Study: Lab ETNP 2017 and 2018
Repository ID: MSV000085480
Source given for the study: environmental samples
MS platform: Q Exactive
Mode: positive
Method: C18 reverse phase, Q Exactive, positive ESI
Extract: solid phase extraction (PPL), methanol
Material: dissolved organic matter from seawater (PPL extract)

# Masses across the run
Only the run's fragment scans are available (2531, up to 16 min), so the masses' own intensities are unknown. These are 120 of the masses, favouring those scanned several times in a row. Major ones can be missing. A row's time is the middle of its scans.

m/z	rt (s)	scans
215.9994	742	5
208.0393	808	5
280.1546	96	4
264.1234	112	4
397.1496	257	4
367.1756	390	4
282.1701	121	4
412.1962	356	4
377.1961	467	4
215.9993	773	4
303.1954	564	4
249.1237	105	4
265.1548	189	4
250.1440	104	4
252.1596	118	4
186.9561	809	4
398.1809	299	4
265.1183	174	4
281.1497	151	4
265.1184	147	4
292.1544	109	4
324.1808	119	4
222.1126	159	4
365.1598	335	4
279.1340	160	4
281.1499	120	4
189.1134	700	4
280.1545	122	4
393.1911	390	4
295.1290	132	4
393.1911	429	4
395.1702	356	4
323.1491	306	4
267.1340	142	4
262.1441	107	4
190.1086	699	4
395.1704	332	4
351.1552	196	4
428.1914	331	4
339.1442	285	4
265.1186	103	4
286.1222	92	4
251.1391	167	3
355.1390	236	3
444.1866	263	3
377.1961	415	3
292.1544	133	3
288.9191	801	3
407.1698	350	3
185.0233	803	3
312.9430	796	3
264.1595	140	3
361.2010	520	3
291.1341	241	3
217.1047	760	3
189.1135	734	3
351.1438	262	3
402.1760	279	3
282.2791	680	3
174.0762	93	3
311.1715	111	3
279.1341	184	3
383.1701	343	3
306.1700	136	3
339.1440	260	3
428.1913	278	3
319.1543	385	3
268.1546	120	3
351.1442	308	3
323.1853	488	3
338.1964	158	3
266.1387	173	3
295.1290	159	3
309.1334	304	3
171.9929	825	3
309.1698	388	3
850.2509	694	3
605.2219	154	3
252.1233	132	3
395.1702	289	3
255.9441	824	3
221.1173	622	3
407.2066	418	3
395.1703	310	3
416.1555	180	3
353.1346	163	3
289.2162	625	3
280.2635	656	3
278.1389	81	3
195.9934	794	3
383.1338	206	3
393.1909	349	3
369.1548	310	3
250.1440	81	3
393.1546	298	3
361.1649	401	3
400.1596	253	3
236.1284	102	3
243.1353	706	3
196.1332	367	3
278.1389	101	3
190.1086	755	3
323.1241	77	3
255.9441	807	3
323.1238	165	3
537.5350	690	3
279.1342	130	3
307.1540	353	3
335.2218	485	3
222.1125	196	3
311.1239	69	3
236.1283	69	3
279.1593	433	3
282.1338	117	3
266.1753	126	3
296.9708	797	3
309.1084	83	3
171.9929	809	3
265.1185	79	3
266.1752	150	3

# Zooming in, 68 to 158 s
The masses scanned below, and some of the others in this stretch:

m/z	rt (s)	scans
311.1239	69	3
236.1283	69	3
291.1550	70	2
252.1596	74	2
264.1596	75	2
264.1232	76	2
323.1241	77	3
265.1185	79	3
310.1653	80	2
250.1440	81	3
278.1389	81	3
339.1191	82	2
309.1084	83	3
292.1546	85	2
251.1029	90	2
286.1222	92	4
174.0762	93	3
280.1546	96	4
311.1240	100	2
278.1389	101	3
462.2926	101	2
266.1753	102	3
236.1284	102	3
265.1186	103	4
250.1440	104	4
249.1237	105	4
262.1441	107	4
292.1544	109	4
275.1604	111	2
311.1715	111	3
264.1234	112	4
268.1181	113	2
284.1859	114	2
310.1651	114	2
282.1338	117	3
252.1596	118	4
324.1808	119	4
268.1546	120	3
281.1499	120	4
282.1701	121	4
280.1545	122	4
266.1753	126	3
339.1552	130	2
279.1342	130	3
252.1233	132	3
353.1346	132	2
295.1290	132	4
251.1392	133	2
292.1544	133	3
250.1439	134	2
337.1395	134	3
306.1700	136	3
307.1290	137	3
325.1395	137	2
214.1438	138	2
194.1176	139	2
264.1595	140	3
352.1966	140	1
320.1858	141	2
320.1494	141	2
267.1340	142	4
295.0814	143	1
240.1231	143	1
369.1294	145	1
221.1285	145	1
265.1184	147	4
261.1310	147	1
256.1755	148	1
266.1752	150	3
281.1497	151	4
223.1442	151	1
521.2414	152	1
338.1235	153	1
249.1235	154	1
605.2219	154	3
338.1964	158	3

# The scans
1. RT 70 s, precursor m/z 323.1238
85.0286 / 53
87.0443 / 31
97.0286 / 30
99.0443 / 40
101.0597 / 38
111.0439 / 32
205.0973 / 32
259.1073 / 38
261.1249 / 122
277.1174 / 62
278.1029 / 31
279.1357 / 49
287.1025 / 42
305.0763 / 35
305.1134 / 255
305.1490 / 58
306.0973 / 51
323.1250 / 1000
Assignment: Ion C15H19N2O6+, likely [M+H]+ of C15H18N2O6; structure open. This scan alone may not settle the call.
Peak assignments:
- 85.0286 C4H5O2+
- 87.0443 C4H7O2+
- 97.0286 C5H5O2+
- 99.0443 C5H7O2+
- 101.0597 C5H9O2+
- 111.0439 C6H7O2+
- 205.0973 C11H13N2O2+
- 259.1073 C14H15N2O3+ (loss of CH2O2 + H2O)
- 278.1029 C14H16NO5+ (loss of CH3NO)
- 287.1025 C15H15N2O4+ (loss of 2 H2O)
- 305.1134 C15H17N2O5+ (loss of H2O)
- 306.0973 C15H16NO6+ (loss of NH3)
- 323.1250 C15H19N2O6+ (precursor)

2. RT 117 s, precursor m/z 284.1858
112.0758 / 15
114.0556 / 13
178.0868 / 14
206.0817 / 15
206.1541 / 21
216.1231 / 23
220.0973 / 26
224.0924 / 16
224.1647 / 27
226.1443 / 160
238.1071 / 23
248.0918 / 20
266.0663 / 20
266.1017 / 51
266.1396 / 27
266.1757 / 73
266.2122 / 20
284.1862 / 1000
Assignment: The ion is C15H26NO4+.
Peak assignments:
- 112.0758 C6H10NO+
- 114.0556 C5H8NO2+
- 206.1541 C13H20NO+ (loss of C2H6O3)
- 216.1231 C10H18NO4+ (loss of C5H8)
- 224.1647 C13H22NO2+ (loss of C2H4O2)
- 226.1443 C12H20NO3+ (loss of C3H6O)
- 266.1757 C15H24NO3+ (loss of H2O)
- 284.1862 C15H26NO4+ (precursor)

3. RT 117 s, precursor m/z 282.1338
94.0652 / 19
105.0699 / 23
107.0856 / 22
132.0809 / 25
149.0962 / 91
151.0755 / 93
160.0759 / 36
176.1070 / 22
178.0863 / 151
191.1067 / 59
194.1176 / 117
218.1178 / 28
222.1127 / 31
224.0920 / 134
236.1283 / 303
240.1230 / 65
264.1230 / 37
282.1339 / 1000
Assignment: Ion C14H20NO5+, likely [M+H]+ of C14H19NO5; structure open.
Ranked candidates for C14H19NO5 [M+H]+:
- 22% CC(=O)C=CC=C(C)C1CNC(C(=O)O)C1CC(=O)O (in silico)
- 78% none of these
Peak assignments:
- 94.0652 C6H8N+
- 105.0699 C8H9+
- 107.0856 C8H11+
- 132.0809 C9H10N+
- 149.0962 C10H13O+
- 151.0755 C9H11O2+
- 160.0759 C10H10NO+
- 176.1070 C11H14NO+
- 178.0863 C10H12NO2+
- 191.1067 C12H15O2+ (loss of C2H5NO3)
- 194.1176 C11H16NO2+ (loss of C3H4O3)
- 218.1178 C13H16NO2+ (loss of CH2O2 + H2O)
- 222.1127 C12H16NO3+ (loss of C2H4O2)
- 224.0920 C11H14NO4+ (loss of C3H6O)
- 236.1283 C13H18NO3+ (loss of CH2O2)
- 240.1230 C12H18NO4+ (loss of C2H2O)
- 264.1230 C14H18NO4+ (loss of H2O)
- 282.1339 C14H20NO5+ (precursor)

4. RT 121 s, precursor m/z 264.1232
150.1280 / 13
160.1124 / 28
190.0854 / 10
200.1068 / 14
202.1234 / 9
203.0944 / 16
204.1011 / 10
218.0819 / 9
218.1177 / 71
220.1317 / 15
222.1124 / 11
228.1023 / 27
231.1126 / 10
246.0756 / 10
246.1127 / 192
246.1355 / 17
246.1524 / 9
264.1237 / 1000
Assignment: The ion is C14H18NO4+.
Peak assignments:
- 150.1280 C10H16N+
- 160.1124 C11H14N+
- 190.0854 C11H12NO2+ (loss of C3H6O2)
- 200.1068 C13H14NO+ (loss of CH2O2 + H2O)
- 202.1234 C13H16NO+ (loss of CH2O3)
- 204.1011 C12H14NO2+ (loss of C2H4O2)
- 218.0819 C12H12NO3+ (loss of C2H6O)
- 218.1177 C13H16NO2+ (loss of CH2O2)
- 222.1124 C12H16NO3+ (loss of C2H2O)
- 228.1023 C14H14NO2+ (loss of 2 H2O)
- 246.1127 C14H16NO3+ (loss of H2O)
- 264.1237 C14H18NO4+ (precursor)

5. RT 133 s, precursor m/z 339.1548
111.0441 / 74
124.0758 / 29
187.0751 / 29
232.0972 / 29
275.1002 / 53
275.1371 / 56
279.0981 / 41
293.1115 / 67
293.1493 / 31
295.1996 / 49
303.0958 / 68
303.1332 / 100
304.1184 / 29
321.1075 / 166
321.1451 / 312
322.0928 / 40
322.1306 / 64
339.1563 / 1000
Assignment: The ion is C16H23N2O6+.
Ranked candidates for C16H22N2O6 [M+H]+:
- 13% Pyriferine b, C=C1CCC(OC)C(=O)C1=C(O)C1(C)NC(=O)CCC(N)C(=O)O1
- 87% none of these
Peak assignments:
- 111.0441 C6H7O2+
- 124.0758 C7H10NO+
- 187.0751 C12H11O2+
- 232.0972 C13H14NO3+
- 279.0981 C13H15N2O5+ (loss of C3H8O)
- 293.1493 C15H21N2O4+ (loss of CH2O2)
- 303.1332 C16H19N2O4+ (loss of 2 H2O)
- 304.1184 C16H18NO5+ (loss of H2O + NH3)
- 321.1451 C16H21N2O5+ (loss of H2O)
- 339.1563 C16H23N2O6+ (precursor)

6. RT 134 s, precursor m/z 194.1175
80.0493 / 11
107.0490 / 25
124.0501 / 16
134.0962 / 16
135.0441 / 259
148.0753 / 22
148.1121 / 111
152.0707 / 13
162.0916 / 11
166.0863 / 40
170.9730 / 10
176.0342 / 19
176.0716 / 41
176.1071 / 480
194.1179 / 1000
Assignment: The ion is C11H16NO2+.
Peak assignments:
- 107.0490 C7H7O+ (loss of C4H9NO)
- 135.0441 C8H7O2+ (loss of C3H9N)
- 148.0753 C9H10NO+ (loss of C2H6O)
- 148.1121 C10H14N+ (loss of CH2O2)
- 166.0863 C9H12NO2+ (loss of C2H4)
- 176.1071 C11H14NO+ (loss of H2O)
- 194.1179 C11H16NO2+ (precursor)

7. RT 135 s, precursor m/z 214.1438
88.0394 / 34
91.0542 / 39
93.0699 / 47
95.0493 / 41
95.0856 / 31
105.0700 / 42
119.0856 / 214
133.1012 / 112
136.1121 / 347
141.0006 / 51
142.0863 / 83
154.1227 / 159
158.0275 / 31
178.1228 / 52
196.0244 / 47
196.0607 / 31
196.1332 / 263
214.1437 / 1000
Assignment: The ion is C11H20NO3+.
Peak assignments:
- 88.0394 C3H6NO2+
- 91.0542 C7H7+
- 93.0699 C7H9+
- 95.0493 C6H7O+
- 95.0856 C7H11+
- 105.0700 C8H9+
- 119.0856 C9H11+
- 136.1121 C9H14N+ (loss of C2H6O3)
- 142.0863 C7H12NO2+ (loss of C4H8O)
- 154.1227 C9H16NO+ (loss of C2H4O2)
- 178.1228 C11H16NO+ (loss of 2 H2O)
- 196.1332 C11H18NO2+ (loss of H2O)
- 214.1437 C11H20NO3+ (precursor)

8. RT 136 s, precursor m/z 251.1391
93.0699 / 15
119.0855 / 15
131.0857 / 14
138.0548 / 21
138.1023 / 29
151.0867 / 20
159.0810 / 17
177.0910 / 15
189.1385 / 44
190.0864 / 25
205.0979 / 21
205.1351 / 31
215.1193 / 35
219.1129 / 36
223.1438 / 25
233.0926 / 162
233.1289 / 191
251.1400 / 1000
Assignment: The ion is C13H19N2O3+.
Peak assignments:
- 93.0699 C7H9+
- 119.0855 C9H11+
- 131.0857 C10H11+
- 138.0548 C7H8NO2+
- 151.0867 C8H11N2O+
- 159.0810 C11H11O+ (loss of C2H8N2O2)
- 177.0910 C11H13O2+ (loss of C2H6N2O)
- 189.1385 C12H17N2+ (loss of CH2O3)
- 190.0864 C11H12NO2+ (loss of C2H7NO)
- 205.0979 C11H13N2O2+ (loss of C2H6O)
- 219.1129 C12H15N2O2+ (loss of CH4O)
- 223.1438 C12H19N2O2+ (loss of CO)
- 233.1289 C13H17N2O2+ (loss of H2O)
- 251.1400 C13H19N2O3+ (precursor)

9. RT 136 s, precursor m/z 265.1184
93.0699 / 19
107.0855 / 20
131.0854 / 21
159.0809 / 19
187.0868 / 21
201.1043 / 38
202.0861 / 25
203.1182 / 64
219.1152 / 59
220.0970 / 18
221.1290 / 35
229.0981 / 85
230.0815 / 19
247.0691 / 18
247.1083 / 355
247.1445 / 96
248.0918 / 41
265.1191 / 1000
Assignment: Ion formula probably C13H17N2O4+.
Peak assignments:
- 93.0699 C7H9+
- 107.0855 C8H11+
- 131.0854 C10H11+
- 159.0809 C11H11O+
- 187.0868 C11H11N2O+ (loss of C2H6O3)
- 202.0861 C12H12NO2+ (loss of CH5NO2)
- 203.1182 C12H15N2O+ (loss of CH2O3)
- 220.0970 C12H14NO3+ (loss of CH3NO)
- 221.1290 C12H17N2O2+ (loss of CO2)
- 229.0981 C13H13N2O2+ (loss of 2 H2O)
- 230.0815 C13H12NO3+ (loss of H2O + NH3)
- 247.1083 C13H15N2O3+ (loss of H2O)
- 248.0918 C13H14NO4+ (loss of NH3)
- 265.1191 C13H17N2O4+ (precursor)

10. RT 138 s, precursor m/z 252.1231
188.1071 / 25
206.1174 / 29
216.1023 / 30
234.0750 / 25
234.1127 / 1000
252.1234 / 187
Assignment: Ion C13H18NO4+, likely [M+H]+ of C13H17NO4; structure open.
Peak assignments:
- 234.1127 C13H16NO3+ (loss of H2O)
- 252.1234 C13H18NO4+ (precursor)

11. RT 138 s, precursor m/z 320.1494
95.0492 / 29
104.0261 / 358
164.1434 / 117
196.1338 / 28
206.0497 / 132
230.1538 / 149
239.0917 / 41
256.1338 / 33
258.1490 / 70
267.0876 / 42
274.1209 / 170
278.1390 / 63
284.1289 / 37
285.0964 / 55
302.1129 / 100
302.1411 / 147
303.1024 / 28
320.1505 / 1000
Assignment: Ion C17H22NO5+, likely [M+H]+ of C17H21NO5; structure open.
Peak assignments:
- 95.0492 C6H7O+
- 104.0261 C7H4O+•
- 164.1434 C11H18N+
- 196.1338 C11H18NO2+
- 230.1538 C15H20NO+ (loss of C2H2O4)
- 239.0917 C12H15O5+ (loss of C5H7N)
- 256.1338 C16H18NO2+ (loss of CH2O2 + H2O)
- 258.1490 C16H20NO2+ (loss of CH2O3)
- 274.1209 C16H18O4+•
- 278.1390 C15H20NO4+ (loss of C2H2O)
- 284.1289 C17H18NO3+ (loss of 2 H2O)
- 320.1505 C17H22NO5+ (precursor)

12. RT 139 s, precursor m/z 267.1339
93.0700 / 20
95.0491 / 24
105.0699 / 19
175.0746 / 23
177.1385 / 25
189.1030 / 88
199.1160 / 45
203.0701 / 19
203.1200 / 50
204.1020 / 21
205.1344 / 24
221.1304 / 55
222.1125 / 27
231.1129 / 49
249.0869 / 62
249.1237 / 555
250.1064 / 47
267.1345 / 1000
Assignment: The ion is C13H19N2O4+.
Peak assignments:
- 95.0491 C6H7O+
- 175.0746 C11H11O2+ (loss of C2H8N2O2)
- 177.1385 C11H17N2+ (loss of C2H2O4)
- 189.1030 C11H13N2O+ (loss of C2H6O3)
- 205.1344 C12H17N2O+ (loss of CH2O3)
- 222.1125 C12H16NO3+ (loss of CH3NO)
- 231.1129 C13H15N2O2+ (loss of 2 H2O)
- 249.1237 C13H17N2O3+ (loss of H2O)
- 267.1345 C13H19N2O4+ (precursor)

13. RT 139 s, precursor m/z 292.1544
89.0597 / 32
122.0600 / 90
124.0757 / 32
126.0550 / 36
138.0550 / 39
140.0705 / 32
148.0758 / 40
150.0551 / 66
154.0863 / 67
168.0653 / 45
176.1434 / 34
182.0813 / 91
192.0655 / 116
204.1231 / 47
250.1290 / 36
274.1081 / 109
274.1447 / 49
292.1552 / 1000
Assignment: The ion is C16H22NO4+.
Peak assignments:
- 122.0600 C7H8NO+
- 124.0757 C7H10NO+
- 126.0550 C6H8NO2+
- 138.0550 C7H8NO2+
- 140.0705 C7H10NO2+
- 148.0758 C9H10NO+
- 150.0551 C8H8NO2+
- 154.0863 C8H12NO2+
- 168.0653 C8H10NO3+
- 176.1434 C12H18N+
- 182.0813 C9H12NO3+
- 192.0655 C10H10NO3+
- 204.1231 C9H18NO4+ (loss of C7H4)
- 274.1447 C16H20NO3+ (loss of H2O)
- 292.1552 C16H22NO4+ (precursor)

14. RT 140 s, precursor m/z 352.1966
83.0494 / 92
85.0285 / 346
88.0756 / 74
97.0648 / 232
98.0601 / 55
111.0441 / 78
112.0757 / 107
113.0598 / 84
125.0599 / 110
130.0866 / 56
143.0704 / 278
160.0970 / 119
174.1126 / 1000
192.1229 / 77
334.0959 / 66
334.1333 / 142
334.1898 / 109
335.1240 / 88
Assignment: Ion formula probably C15H30NO8+.
Peak assignments:
- 83.0494 C5H7O+
- 85.0285 C4H5O2+
- 88.0756 C4H10NO+
- 97.0648 C6H9O+
- 98.0601 C5H8NO+
- 111.0441 C6H7O2+
- 112.0757 C6H10NO+
- 113.0598 C6H9O2+
- 125.0599 C7H9O2+
- 130.0866 C6H12NO2+
- 143.0704 C7H11O3+
- 160.0970 C7H14NO3+
- 174.1126 C8H16NO3+
- 192.1229 C8H18NO4+

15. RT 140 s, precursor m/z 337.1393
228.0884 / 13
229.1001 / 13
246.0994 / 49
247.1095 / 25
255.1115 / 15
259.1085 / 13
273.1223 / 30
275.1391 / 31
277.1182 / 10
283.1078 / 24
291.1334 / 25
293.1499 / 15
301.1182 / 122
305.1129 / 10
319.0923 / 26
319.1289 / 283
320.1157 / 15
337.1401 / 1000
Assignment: Ion C16H21N2O6+, likely [M+H]+ of C16H20N2O6; structure open.
Peak assignments:
- 246.0994 C13H14N2O3+•
- 259.1085 C14H15N2O3+ (loss of C2H6O3)
- 275.1391 C15H19N2O3+ (loss of CH2O3)
- 283.1078 C16H15N2O3+ (loss of 3 H2O)
- 291.1334 C15H19N2O4+ (loss of CH2O2)
- 293.1499 C15H21N2O4+ (loss of CO2)
- 301.1182 C16H17N2O4+ (loss of 2 H2O)
- 319.1289 C16H19N2O5+ (loss of H2O)
- 337.1401 C16H21N2O6+ (precursor)

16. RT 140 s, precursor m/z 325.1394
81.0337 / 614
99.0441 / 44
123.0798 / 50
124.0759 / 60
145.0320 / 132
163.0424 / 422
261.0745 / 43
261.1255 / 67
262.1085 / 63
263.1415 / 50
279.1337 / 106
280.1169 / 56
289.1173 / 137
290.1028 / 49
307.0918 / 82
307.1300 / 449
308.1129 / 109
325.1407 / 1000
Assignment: The ion is C15H21N2O6+.
Peak assignments:
- 81.0337 C5H5O+
- 99.0441 C5H7O2+
- 124.0759 C7H10NO+
- 262.1085 C14H16NO4+ (loss of CH5NO2)
- 279.1337 C14H19N2O4+ (loss of CH2O2)
- 290.1028 C15H16NO5+ (loss of H2O + NH3)
- 308.1129 C15H18NO6+ (loss of NH3)
- 325.1407 C15H21N2O6+ (precursor)

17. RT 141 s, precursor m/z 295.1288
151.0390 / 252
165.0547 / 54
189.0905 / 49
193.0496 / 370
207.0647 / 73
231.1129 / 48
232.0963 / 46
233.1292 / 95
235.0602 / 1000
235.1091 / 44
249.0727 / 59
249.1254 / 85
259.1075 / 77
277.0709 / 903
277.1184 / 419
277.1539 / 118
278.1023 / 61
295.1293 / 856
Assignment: The ion is C14H19N2O5+.
Ranked candidates for C14H18N2O5 [M+H]+:
- 16% NC(=O)CCC(NC(Cc1ccccc1)C(=O)O)C(=O)O
- 4% Glutamylphenylalanine, NC(CCC(=O)NC(Cc1ccccc1)C(=O)O)C(=O)O
- 80% none of these
Peak assignments:
- 151.0390 C8H7O3+
- 165.0547 C9H9O3+
- 189.0905 C12H13O2+
- 193.0496 C10H9O4+
- 207.0647 C11H11O4+ (loss of C3H8N2O)
- 231.1129 C13H15N2O2+ (loss of CH2O2 + H2O)
- 232.0963 C13H14NO3+ (loss of CH5NO2)
- 233.1292 C13H17N2O2+ (loss of CH2O3)
- 235.0602 C12H11O5+ (loss of C2H8N2)
- 259.1075 C14H15N2O3+ (loss of 2 H2O)
- 277.1184 C14H17N2O4+ (loss of H2O)
- 278.1023 C14H16NO5+ (loss of NH3)
- 295.1293 C14H19N2O5+ (precursor)

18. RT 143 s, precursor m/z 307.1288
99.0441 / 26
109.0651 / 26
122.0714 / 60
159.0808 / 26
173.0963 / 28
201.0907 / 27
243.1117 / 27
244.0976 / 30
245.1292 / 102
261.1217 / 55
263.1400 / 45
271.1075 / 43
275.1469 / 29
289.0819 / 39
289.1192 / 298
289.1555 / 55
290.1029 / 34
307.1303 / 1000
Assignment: The ion is C15H19N2O5+.
Peak assignments:
- 99.0441 C5H7O2+
- 109.0651 C7H9O+
- 159.0808 C11H11O+
- 173.0963 C12H13O+
- 201.0907 C13H13O2+
- 244.0976 C14H14NO3+ (loss of CH5NO2)
- 245.1292 C14H17N2O2+ (loss of CH2O3)
- 263.1400 C14H19N2O3+ (loss of CO2)
- 271.1075 C15H15N2O3+ (loss of 2 H2O)
- 289.1192 C15H17N2O4+ (loss of H2O)
- 290.1029 C15H16NO5+ (loss of NH3)
- 307.1303 C15H19N2O5+ (precursor)

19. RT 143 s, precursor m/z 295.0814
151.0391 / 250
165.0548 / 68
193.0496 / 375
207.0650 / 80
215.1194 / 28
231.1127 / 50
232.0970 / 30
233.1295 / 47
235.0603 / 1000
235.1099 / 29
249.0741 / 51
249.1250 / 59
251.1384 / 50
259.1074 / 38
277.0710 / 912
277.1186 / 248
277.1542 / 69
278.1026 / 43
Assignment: Ion C14H15O7+, likely [M+H]+ of C14H14O7; structure open.
Peak assignments:
- 151.0391 C8H7O3+
- 165.0548 C9H9O3+
- 193.0496 C10H9O4+
- 207.0650 C11H11O4+ (loss of C3H4O3)
- 235.0603 C12H11O5+ (loss of C2H4O2)
- 277.0710 C14H13O6+ (loss of H2O)

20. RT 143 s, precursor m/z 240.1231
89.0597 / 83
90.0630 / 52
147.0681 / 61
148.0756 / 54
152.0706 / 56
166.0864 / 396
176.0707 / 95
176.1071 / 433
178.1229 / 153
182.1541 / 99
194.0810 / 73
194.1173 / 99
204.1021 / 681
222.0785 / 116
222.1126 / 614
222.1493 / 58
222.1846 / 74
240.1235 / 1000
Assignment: Ion C12H18NO4+, likely [M+H]+ of C12H17NO4; structure open.
Peak assignments:
- 89.0597 C4H9O2+
- 148.0756 C9H10NO+ (loss of C3H8O3)
- 152.0706 C8H10NO2+ (loss of C4H8O2)
- 166.0864 C9H12NO2+ (loss of C3H6O2)
- 176.0707 C10H10NO2+
- 176.1071 C11H14NO+ (loss of CH2O2 + H2O)
- 178.1229 C11H16NO+ (loss of CH2O3)
- 194.0810 C10H12NO3+ (loss of C2H6O)
- 194.1173 C11H16NO2+ (loss of CH2O2)
- 204.1021 C12H14NO2+ (loss of 2 H2O)
- 222.1126 C12H16NO3+ (loss of H2O)
- 240.1235 C12H18NO4+ (precursor)

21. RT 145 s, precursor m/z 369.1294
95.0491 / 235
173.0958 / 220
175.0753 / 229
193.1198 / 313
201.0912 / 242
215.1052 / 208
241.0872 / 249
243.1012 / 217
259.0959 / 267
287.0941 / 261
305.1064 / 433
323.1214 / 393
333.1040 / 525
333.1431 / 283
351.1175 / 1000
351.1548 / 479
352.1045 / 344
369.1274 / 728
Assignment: The ion is C16H21N2O8+. This scan alone may not settle the call.

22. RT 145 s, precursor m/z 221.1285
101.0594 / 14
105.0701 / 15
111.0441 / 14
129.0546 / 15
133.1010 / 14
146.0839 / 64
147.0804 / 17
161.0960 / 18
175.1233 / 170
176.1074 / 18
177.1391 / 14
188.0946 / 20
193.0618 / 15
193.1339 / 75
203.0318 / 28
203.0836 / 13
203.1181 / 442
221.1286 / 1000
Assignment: The ion is C12H17N2O2+.
Peak assignments:
- 146.0839 C9H10N2+•
- 161.0960 C11H13O+ (loss of CH4N2O)
- 175.1233 C11H15N2+ (loss of CH2O2)
- 176.1074 C11H14NO+ (loss of CH3NO)
- 193.1339 C11H17N2O+ (loss of CO)
- 203.1181 C12H15N2O+ (loss of H2O)
- 221.1286 C12H17N2O2+ (precursor)

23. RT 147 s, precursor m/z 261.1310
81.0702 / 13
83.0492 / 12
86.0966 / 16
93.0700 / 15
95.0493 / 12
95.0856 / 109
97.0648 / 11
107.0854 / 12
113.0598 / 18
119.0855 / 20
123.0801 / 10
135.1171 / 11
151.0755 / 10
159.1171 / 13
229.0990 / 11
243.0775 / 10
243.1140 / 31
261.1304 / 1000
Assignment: Small ions: 159.1171 C12H15+, 135.1171 C10H15+, 119.0855 C9H11+, 107.0854 C8H11+, 97.0648 C6H9O+, 95.0856 C7H11+, 95.0493 C6H7O+, 93.0700 C7H9+, 86.0966 C5H12N+, 83.0492 C5H7O+, 81.0702 C6H9+.

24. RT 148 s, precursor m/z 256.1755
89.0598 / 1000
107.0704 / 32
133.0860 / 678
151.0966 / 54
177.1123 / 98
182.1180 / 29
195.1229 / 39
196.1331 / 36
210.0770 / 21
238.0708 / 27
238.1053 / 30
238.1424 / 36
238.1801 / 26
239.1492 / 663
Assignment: [M+NH4]+ of C10H22O6: pentaethylene glycol, OCCOCCOCCOCCOCCO. Likely class: Organooxygen compounds.
Ranked candidates for C10H22O6 [M+NH4]+:
- 91% pentaethylene glycol, OCCOCCOCCOCCOCCO
- 9% none of these
Peak assignments:
- 89.0598 C4H9O2+ (*CCOCCO)
- 151.0966 C6H15O4+ (*OCCOCCOCCO)
- 177.1123 C8H17O4+ (*CCOCCOCCOCCO)
- 239.1492 C10H23O6+ (loss of NH3)

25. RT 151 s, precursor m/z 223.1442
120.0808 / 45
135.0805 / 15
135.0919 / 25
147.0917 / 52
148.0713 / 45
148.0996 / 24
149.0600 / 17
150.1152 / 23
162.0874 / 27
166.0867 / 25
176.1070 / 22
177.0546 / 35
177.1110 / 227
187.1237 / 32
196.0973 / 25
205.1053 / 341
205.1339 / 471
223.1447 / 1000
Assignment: The ion is C12H19N2O2+.

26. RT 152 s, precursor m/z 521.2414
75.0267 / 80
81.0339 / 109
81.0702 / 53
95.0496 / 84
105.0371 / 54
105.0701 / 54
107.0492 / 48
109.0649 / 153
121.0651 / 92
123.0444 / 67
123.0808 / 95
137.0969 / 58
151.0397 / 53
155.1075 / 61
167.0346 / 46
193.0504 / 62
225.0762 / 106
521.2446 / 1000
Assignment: Small ions: 123.0444 C7H7O2+, 121.0651 C8H9O+, 109.0649 C7H9O+, 107.0492 C7H7O+, 105.0701 C8H9+, 95.0496 C6H7O+, 81.0702 C6H9+, 81.0339 C5H5O+.

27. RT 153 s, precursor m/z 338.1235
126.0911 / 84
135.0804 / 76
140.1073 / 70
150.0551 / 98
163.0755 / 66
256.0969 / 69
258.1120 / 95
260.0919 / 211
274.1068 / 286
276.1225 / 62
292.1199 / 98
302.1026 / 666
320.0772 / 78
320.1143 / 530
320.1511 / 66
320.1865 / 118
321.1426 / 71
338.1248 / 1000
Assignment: Ion C16H20NO7+, likely [M+H]+ of C16H19NO7; structure open.
Peak assignments:
- 126.0911 C7H12NO+
- 140.1073 C8H14NO+
- 150.0551 C8H8NO2+
- 163.0755 C10H11O2+
- 256.0969 C15H14NO3+
- 258.1120 C15H16NO3+ (loss of CH4O4)
- 260.0919 C14H14NO4+ (loss of C2H6O3)
- 274.1068 C15H16NO4+ (loss of CH2O2 + H2O)
- 276.1225 C15H18NO4+ (loss of CH2O3)
- 302.1026 C16H16NO5+ (loss of 2 H2O)
- 338.1248 C16H20NO7+ (precursor)

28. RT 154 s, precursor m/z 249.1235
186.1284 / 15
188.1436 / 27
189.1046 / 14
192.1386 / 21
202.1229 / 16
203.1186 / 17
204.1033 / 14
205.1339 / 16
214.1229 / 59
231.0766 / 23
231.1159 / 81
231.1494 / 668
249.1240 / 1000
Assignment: Ion formula probably C13H17N2O3+.

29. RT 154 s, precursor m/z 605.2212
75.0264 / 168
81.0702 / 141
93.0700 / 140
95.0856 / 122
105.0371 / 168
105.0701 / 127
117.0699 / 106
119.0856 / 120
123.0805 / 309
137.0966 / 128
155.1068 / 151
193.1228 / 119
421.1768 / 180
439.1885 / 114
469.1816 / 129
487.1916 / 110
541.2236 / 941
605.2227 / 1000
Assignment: Small ions: 155.1068 C9H15O2+, 137.0966 C9H13O+, 119.0856 C9H11+, 117.0699 C9H9+, 105.0701 C8H9+, 95.0856 C7H11+, 93.0700 C7H9+, 81.0702 C6H9+.

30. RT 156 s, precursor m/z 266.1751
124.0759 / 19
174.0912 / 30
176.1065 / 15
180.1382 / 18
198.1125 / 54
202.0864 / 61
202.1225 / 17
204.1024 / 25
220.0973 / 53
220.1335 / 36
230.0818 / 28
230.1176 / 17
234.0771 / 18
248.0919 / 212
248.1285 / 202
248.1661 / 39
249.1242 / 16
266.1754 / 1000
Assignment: The ion is C15H24NO3+.

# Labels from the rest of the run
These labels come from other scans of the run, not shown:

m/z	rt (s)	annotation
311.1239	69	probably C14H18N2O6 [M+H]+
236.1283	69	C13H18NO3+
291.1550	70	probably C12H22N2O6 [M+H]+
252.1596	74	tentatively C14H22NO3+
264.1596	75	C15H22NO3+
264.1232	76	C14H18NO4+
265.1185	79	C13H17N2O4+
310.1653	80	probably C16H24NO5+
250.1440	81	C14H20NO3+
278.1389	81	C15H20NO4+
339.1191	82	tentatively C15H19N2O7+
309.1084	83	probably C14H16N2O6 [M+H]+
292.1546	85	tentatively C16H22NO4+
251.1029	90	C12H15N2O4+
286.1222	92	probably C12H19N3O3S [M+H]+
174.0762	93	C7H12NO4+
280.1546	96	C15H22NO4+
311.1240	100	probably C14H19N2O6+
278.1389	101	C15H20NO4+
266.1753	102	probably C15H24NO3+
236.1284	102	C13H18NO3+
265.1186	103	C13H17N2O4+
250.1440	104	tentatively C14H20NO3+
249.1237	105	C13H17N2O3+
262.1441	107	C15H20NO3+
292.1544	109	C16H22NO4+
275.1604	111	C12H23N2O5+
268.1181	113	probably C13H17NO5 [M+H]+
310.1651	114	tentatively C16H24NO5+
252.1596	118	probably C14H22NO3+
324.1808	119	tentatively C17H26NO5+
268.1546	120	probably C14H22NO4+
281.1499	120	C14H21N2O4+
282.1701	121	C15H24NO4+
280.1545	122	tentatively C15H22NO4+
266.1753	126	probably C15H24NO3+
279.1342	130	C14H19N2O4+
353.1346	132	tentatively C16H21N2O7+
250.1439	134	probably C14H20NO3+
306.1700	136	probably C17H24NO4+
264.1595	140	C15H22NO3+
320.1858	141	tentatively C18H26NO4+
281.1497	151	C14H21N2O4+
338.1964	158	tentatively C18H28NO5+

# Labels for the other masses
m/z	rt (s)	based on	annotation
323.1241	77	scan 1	probably C15H18N2O6 [M+H]+
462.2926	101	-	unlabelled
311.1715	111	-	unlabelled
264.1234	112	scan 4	C14H18NO4+
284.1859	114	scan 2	C15H26NO4+
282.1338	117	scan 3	probably C14H19NO5 [M+H]+
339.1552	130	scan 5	C16H23N2O6+
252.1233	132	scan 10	probably C13H17NO4 [M+H]+
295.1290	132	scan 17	C14H19N2O5+
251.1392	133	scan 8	C13H19N2O3+
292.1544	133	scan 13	C16H22NO4+
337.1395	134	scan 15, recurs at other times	probably C16H20N2O6 [M+H]+ (perhaps background, or a peak's tail)
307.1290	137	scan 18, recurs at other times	C15H19N2O5+ (perhaps background, or a peak's tail)
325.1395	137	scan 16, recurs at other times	C15H21N2O6+ (perhaps background, or a peak's tail)
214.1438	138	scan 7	C11H20NO3+
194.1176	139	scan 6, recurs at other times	C11H16NO2+ (perhaps background, or a peak's tail)
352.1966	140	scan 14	tentatively C15H30NO8+
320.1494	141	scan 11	probably C17H21NO5 [M+H]+
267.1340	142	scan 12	C13H19N2O4+
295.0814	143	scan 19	probably C14H14O7 [M+H]+
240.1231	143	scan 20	probably C12H17NO4 [M+H]+
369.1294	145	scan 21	probably C16H21N2O8+
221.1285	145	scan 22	C12H17N2O2+
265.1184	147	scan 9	tentatively C13H17N2O4+
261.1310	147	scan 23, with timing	probably [M+Na]+ of the molecule that gives 256.1755 (pentaethylene glycol), usually a lab contaminant
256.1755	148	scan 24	pentaethylene glycol, C10H22O6 [M+NH4]+, usually a lab contaminant
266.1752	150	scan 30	probably C15H24NO3+
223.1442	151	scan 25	probably C12H19N2O2+
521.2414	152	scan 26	unlabelled
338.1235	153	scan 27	probably C16H19NO7 [M+H]+
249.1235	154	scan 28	tentatively C13H17N2O3+
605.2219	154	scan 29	unlabelled

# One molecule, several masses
- At 148 s, 2 masses probably come from one molecule, pentaethylene glycol (C10H22O6), usually a lab contaminant: 256.1755 [M+NH4]+ and 261.1310 [M+Na]+.